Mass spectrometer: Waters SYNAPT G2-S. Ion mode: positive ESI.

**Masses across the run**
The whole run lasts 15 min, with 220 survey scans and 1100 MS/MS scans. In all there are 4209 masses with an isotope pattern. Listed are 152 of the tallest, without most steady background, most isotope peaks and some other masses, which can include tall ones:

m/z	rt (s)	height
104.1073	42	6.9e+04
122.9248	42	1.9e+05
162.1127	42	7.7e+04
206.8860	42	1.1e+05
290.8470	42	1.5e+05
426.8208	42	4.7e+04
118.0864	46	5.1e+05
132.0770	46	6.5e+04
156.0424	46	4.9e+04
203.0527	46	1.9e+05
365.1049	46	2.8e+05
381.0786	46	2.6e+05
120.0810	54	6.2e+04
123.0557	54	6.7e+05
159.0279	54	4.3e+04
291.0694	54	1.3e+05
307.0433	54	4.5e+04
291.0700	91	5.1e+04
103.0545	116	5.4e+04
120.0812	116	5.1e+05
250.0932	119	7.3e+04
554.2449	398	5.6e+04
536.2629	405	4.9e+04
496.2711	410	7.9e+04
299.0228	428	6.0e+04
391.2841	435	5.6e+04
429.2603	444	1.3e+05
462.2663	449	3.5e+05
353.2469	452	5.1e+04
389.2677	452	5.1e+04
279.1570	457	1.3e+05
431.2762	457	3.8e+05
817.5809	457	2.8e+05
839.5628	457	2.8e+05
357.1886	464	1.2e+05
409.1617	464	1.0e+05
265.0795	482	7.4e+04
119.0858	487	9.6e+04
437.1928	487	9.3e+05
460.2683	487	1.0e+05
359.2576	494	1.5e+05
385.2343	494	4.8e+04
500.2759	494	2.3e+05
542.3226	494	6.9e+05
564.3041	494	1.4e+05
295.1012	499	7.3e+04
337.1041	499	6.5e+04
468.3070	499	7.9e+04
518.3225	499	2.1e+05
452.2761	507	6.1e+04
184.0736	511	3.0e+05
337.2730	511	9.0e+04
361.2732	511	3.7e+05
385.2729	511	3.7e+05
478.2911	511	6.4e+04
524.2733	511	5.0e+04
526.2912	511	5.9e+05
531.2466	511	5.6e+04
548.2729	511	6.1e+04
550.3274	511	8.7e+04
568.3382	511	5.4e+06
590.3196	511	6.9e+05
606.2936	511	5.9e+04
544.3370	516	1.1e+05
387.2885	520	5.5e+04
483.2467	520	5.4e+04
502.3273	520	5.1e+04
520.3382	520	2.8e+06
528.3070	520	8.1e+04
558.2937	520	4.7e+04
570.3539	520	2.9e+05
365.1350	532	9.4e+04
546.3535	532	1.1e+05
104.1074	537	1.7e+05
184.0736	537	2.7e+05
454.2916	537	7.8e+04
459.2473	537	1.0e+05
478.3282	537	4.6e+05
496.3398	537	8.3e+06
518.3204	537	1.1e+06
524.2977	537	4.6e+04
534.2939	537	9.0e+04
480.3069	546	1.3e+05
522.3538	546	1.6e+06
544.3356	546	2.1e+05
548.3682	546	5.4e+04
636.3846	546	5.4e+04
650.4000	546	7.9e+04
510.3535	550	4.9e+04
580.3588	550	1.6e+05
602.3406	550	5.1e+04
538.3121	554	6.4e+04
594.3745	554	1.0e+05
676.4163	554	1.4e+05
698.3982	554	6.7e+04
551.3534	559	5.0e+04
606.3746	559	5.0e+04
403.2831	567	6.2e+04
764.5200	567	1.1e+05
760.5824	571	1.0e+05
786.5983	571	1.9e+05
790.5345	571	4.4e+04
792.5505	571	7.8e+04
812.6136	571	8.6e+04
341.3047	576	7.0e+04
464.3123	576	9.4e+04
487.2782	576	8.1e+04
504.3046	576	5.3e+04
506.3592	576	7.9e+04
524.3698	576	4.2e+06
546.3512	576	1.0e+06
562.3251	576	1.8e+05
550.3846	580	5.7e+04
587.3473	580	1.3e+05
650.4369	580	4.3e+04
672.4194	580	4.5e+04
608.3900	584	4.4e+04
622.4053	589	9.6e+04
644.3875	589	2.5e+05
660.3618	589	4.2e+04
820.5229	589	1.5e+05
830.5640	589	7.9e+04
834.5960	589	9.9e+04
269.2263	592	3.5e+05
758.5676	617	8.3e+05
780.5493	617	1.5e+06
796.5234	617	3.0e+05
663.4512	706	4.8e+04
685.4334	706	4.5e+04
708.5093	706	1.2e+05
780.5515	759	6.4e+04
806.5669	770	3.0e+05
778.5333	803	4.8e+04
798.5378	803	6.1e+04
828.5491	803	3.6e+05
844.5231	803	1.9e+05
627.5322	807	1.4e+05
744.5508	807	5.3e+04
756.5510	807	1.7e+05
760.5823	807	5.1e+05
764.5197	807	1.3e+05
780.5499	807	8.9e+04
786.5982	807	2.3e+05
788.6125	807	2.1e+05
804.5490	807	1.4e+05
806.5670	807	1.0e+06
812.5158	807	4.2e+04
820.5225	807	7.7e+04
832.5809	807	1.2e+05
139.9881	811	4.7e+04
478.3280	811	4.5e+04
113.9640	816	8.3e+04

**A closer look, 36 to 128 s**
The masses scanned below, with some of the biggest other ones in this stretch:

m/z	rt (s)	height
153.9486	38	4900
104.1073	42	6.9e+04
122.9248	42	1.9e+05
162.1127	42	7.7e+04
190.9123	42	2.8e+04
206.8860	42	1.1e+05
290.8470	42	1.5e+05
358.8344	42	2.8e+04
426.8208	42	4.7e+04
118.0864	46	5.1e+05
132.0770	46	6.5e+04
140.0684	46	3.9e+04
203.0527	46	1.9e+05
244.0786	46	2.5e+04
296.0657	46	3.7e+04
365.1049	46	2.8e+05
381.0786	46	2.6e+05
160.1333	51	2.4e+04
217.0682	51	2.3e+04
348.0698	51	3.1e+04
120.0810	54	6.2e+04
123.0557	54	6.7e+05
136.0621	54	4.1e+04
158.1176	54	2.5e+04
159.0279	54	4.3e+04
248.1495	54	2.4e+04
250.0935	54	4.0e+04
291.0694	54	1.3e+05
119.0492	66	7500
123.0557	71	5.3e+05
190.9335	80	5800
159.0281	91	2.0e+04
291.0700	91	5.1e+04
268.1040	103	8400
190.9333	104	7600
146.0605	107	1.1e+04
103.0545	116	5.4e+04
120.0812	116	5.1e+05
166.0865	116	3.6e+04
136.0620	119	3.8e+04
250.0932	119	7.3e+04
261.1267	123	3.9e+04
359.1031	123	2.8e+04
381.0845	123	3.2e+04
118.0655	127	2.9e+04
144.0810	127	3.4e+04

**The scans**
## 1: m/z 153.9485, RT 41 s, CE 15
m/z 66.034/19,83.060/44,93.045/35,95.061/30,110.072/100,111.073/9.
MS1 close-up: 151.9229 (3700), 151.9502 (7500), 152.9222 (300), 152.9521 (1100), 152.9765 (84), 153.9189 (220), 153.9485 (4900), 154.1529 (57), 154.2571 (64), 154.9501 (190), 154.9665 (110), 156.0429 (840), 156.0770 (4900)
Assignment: No formula scored well. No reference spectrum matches.

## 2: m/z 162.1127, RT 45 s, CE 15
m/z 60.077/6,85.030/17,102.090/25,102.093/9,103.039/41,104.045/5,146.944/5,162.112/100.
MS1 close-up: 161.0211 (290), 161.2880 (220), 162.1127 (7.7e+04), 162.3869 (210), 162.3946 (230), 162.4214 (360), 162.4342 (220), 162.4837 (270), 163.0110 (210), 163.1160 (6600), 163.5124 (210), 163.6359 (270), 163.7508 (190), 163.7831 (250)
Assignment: Losses from the precursor: C3H9N to 103.039, C2H4O2 to 102.093. Composition C7H16NO3+; not identified further. This scan alone may not settle the call.

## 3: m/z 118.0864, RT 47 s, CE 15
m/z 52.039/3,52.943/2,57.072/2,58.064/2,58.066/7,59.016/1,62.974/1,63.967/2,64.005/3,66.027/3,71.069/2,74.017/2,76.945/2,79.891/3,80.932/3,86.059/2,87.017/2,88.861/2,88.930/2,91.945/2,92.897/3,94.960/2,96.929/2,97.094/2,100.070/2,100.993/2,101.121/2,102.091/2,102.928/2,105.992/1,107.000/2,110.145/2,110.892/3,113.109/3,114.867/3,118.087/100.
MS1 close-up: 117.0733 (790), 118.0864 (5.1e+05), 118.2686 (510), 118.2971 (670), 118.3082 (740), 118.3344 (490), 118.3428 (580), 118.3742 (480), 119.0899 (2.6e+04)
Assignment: Losses from the precursor: C2H4O2 to 58.066. No formula scored well. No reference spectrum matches.

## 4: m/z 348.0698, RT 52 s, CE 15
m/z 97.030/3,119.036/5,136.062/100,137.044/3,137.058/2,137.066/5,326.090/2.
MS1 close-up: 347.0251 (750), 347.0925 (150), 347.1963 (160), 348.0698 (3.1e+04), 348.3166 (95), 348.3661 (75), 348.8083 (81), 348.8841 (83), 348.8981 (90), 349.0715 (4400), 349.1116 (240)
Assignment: [M+H]+ of C10H14N5O7P, probably adenosine 5'-monophosphate, Nc1ncnc2c1ncn2C1OC(COP(=O)(O)O)C(O)C1O. Confidence 0.77. Likely class: Purine nucleotides.
Chance of each structure for C10H14N5O7P [M+H]+: adenosine 5'-monophosphate, Nc1ncnc2c1ncn2C1OC(COP(=O)(O)O)C(O)C1O, p=77% | 2'-Adenylic acid, Nc1ncnc2c1ncn2C1OC(CO)C(O)C1OP(=O)(O)O, p=5% | 3'-AMP, Nc1ncnc2c1ncn2C1OC(CO)C(OP(=O)(O)O)C1O, p=4% | 7-(5-O-phosphono-ribofuranosyl)-7H-purin-2-amine, N=c1nc2ncn(C3OC(COP(=O)(O)O)C(O)C3O)c2c[nH]1, p=3% | other, p=11%

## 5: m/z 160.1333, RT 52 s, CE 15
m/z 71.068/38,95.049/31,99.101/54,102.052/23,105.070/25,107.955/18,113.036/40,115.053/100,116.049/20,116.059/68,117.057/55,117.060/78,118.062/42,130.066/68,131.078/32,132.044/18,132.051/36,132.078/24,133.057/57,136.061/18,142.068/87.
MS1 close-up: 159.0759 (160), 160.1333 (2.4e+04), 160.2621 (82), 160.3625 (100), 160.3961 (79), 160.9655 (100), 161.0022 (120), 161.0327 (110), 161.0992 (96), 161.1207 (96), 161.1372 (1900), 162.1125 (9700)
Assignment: No formula scored well. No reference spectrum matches.

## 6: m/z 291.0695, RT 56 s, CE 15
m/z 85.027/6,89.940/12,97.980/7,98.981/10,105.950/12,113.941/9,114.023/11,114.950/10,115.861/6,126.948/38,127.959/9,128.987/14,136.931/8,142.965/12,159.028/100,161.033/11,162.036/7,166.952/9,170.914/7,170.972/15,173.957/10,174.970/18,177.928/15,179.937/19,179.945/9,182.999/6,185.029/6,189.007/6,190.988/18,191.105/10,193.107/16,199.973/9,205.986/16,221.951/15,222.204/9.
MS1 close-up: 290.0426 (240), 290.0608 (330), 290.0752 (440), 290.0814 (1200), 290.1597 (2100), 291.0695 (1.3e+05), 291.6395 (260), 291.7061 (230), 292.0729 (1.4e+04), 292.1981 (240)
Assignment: Losses from the precursor: C5H8O4 to 159.028. Composition C10H12N4NaO5+; not identified further. This scan alone may not settle the call. Some main peaks are unassigned, so the spectrum may be mixed.

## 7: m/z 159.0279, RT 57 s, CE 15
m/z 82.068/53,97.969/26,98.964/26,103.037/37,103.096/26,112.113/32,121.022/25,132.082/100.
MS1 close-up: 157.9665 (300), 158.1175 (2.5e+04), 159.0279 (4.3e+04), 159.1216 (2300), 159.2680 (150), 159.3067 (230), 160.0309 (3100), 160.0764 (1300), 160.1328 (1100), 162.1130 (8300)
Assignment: Appears at about the same time as scan 6, whose fragments include this mass, so it may be a piece formed before the scan. Without that clue: Tentative composition C5H4N4NaO+. This ion alone may not settle the call.

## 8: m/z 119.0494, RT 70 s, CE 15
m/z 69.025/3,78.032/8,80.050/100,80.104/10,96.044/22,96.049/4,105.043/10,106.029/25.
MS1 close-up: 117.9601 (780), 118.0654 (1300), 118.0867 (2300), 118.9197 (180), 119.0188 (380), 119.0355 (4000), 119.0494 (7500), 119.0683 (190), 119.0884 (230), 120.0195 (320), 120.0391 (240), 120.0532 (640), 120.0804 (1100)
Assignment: Tentative composition C8H7O+. May be an in-source fragment. Some main peaks are unassigned, so the spectrum may be mixed.

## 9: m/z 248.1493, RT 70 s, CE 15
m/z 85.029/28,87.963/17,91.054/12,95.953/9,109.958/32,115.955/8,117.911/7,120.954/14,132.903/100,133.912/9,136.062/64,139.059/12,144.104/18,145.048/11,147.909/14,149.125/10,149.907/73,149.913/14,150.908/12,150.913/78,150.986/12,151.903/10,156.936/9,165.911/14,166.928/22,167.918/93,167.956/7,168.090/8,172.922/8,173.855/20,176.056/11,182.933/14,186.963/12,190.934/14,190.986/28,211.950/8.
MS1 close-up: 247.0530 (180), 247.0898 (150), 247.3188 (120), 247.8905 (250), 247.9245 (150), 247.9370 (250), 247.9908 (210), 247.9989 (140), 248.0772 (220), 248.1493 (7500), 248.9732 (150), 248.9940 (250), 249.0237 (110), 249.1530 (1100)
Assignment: Tentative composition C11H22NO5+. This scan alone may not settle the call. Some main peaks are unassigned, so the spectrum may be mixed.

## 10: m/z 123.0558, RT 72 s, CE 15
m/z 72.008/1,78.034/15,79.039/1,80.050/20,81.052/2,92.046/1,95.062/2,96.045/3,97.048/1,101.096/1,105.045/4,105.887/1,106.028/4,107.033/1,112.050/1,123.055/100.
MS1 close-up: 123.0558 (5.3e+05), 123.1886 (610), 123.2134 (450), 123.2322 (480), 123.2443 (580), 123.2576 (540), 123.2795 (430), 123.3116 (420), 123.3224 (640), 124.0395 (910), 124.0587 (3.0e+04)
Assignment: Losses from the precursor: HCN to 96.045, HNCO to 80.050, CH3NO to 78.034. No formula scored well. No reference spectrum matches.

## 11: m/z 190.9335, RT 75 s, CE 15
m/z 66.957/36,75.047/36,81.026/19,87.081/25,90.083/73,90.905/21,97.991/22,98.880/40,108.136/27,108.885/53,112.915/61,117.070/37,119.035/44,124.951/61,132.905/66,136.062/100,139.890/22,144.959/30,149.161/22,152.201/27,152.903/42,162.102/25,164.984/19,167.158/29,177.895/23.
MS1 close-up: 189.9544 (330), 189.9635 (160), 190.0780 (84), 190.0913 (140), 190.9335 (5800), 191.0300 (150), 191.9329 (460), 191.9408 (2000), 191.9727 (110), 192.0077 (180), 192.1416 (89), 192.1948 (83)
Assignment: No formula scored well. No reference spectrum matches.

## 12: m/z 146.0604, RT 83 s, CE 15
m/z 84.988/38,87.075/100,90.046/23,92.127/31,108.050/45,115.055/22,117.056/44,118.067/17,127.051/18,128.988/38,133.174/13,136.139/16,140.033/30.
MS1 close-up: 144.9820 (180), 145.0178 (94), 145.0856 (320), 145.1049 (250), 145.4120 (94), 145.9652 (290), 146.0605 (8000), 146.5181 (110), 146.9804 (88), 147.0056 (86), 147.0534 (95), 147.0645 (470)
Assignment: Losses from the precursor: CO to 118.067. Composition C9H8NO+; not identified further. This scan alone may not settle the call. Some main peaks are unassigned, so the spectrum may be mixed.

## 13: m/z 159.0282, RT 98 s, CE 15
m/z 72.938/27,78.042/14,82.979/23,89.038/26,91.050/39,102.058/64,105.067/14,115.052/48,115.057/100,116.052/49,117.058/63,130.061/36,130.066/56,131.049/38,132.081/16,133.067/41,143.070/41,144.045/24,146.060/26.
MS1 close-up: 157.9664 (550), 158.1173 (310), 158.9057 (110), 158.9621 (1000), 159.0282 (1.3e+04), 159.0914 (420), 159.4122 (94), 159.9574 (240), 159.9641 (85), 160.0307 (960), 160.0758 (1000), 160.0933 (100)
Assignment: No formula scored well. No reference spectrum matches.

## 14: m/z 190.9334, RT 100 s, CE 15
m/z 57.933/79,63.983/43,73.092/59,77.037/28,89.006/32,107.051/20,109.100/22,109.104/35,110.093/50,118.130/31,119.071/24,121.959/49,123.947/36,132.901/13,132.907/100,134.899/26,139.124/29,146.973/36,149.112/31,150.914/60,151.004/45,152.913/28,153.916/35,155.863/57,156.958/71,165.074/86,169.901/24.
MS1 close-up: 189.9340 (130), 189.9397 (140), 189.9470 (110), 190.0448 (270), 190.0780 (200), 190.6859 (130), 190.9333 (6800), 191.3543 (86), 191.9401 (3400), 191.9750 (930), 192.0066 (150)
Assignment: No formula scored well. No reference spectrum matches.

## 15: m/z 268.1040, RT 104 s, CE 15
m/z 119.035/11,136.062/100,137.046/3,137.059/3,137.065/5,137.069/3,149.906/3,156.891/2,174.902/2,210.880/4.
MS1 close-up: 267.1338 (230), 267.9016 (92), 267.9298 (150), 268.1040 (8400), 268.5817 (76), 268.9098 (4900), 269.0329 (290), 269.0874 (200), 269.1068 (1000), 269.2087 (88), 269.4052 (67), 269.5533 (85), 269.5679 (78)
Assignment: Losses from the precursor: C5H8O4 to 136.062. [M+H]+ of C10H13N5O4, probably Adenosine, Nc1ncnc2c1ncn2C1OC(CO)C(O)C1O. This scan alone may not settle the call. Confidence 0.72.
Chance of each structure for C10H13N5O4 [M+H]+: Adenosine, Nc1ncnc2c1ncn2C1OC(CO)C(O)C1O, p=72% | other, p=28%

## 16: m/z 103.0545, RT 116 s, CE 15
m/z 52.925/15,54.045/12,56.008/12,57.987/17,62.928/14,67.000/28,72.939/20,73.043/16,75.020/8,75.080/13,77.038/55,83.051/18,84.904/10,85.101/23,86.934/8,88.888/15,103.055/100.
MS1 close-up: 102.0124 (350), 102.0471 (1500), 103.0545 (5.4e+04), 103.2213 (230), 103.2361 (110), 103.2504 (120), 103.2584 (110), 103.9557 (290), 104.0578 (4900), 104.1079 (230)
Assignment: Composition C8H7+; not identified further. May be an in-source fragment.

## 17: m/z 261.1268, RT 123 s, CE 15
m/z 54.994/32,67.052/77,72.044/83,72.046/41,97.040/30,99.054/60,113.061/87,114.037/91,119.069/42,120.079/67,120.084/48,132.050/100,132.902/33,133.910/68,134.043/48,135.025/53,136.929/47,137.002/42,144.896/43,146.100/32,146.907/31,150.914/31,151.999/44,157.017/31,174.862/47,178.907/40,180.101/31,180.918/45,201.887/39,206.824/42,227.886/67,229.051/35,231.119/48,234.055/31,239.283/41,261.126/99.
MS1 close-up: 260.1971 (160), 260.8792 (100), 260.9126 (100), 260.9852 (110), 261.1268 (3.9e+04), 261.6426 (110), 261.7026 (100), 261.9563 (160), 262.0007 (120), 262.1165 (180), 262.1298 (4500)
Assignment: Losses from the precursor: CH2O to 231.119. Tentative composition C11H21N2O3S+. May be an in-source fragment. Some main peaks are unassigned, so the spectrum may be mixed.

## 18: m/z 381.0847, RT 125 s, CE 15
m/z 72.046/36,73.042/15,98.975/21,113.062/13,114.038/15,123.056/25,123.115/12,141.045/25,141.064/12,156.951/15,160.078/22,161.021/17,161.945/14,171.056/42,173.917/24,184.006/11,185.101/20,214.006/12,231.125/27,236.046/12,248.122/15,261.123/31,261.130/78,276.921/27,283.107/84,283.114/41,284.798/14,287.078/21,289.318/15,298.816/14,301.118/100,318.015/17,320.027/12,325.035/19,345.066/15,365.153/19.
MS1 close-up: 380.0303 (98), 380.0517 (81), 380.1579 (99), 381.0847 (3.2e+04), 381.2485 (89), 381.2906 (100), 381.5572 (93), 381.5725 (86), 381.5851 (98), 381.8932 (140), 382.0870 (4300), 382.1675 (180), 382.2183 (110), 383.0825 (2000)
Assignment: Losses from the precursor: 2 H2O to 345.066. Likely formula C11H23N2O7PS ([M+Na]+, ion C11H23N2NaO7PS+). Confidence 0.89.
Chance of each structure for C11H23N2O7PS [M+Na]+: Phosphopantetheine, CC(C)(COP(=O)(O)O)C(O)C(=O)NCCC(=O)NCCS, p=47% | 4'-Phosphopantetheine, CC(C)(COO[PH](=O)O)C(O)C(=O)NCCC(=O)NCCS, p=5% | other, p=48%

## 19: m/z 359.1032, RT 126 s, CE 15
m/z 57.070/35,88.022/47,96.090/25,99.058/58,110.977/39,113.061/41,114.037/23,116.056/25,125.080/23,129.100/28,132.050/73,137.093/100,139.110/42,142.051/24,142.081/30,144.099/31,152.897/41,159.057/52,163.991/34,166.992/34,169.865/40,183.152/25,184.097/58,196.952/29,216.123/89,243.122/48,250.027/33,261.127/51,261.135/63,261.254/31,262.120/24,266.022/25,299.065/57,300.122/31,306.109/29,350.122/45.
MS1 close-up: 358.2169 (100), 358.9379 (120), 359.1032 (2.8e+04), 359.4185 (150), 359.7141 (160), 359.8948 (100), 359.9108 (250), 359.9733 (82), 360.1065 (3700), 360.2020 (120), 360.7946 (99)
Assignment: Elutes with scan 18, and together they fit one molecule, C11H23N2O7PS, as [M+Na]+ there and [M+H]+ here. The ion is then C11H24N2O7PS+.

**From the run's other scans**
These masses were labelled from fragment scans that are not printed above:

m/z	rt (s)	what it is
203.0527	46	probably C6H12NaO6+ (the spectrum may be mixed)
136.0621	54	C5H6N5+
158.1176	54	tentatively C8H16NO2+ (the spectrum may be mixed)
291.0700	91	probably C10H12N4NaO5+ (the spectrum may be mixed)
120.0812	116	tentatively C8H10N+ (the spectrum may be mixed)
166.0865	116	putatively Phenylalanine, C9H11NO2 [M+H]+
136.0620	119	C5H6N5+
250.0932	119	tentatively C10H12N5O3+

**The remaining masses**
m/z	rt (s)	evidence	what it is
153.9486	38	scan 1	unknown
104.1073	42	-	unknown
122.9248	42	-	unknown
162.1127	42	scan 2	probably C7H16NO3+
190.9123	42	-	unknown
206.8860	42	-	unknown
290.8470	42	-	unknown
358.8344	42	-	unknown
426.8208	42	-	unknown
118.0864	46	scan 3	unknown
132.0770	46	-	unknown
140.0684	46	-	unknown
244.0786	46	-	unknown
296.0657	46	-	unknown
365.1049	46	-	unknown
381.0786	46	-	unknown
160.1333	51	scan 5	unknown
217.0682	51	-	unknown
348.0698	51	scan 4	likely adenosine 5'-monophosphate, C10H14N5O7P [M+H]+
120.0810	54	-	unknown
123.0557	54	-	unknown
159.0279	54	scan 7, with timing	C5H4N4NaO+, probably an in-source fragment of the molecule that gives 291.0694 (C10H12N4NaO5+)
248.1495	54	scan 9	tentatively C11H22NO5+ (the spectrum may be mixed)
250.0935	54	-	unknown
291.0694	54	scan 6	probably C10H12N4NaO5+ (the spectrum may be mixed)
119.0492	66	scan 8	tentatively C8H7O+ (the spectrum may be mixed)
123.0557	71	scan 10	unknown
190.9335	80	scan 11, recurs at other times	unknown (perhaps background, or a peak's tail)
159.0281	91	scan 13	unknown
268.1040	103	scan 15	likely Adenosine, C10H13N5O4 [M+H]+
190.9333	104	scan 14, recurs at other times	unknown (perhaps background, or a peak's tail)
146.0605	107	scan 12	probably C9H8NO+ (the spectrum may be mixed)
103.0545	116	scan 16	probably C8H7+
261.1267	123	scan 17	tentatively C11H21N2O3S+ (the spectrum may be mixed)
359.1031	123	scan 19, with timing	probably [M+H]+ of the molecule that gives 381.0845 (C11H23N2O7PS)
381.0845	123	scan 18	probably C11H23N2O7PS [M+Na]+
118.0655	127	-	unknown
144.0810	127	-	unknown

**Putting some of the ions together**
- At 123 s, 2 masses probably come from one molecule, C11H23N2O7PS: 381.0845 [M+Na]+ and 359.1031 [M+H]+.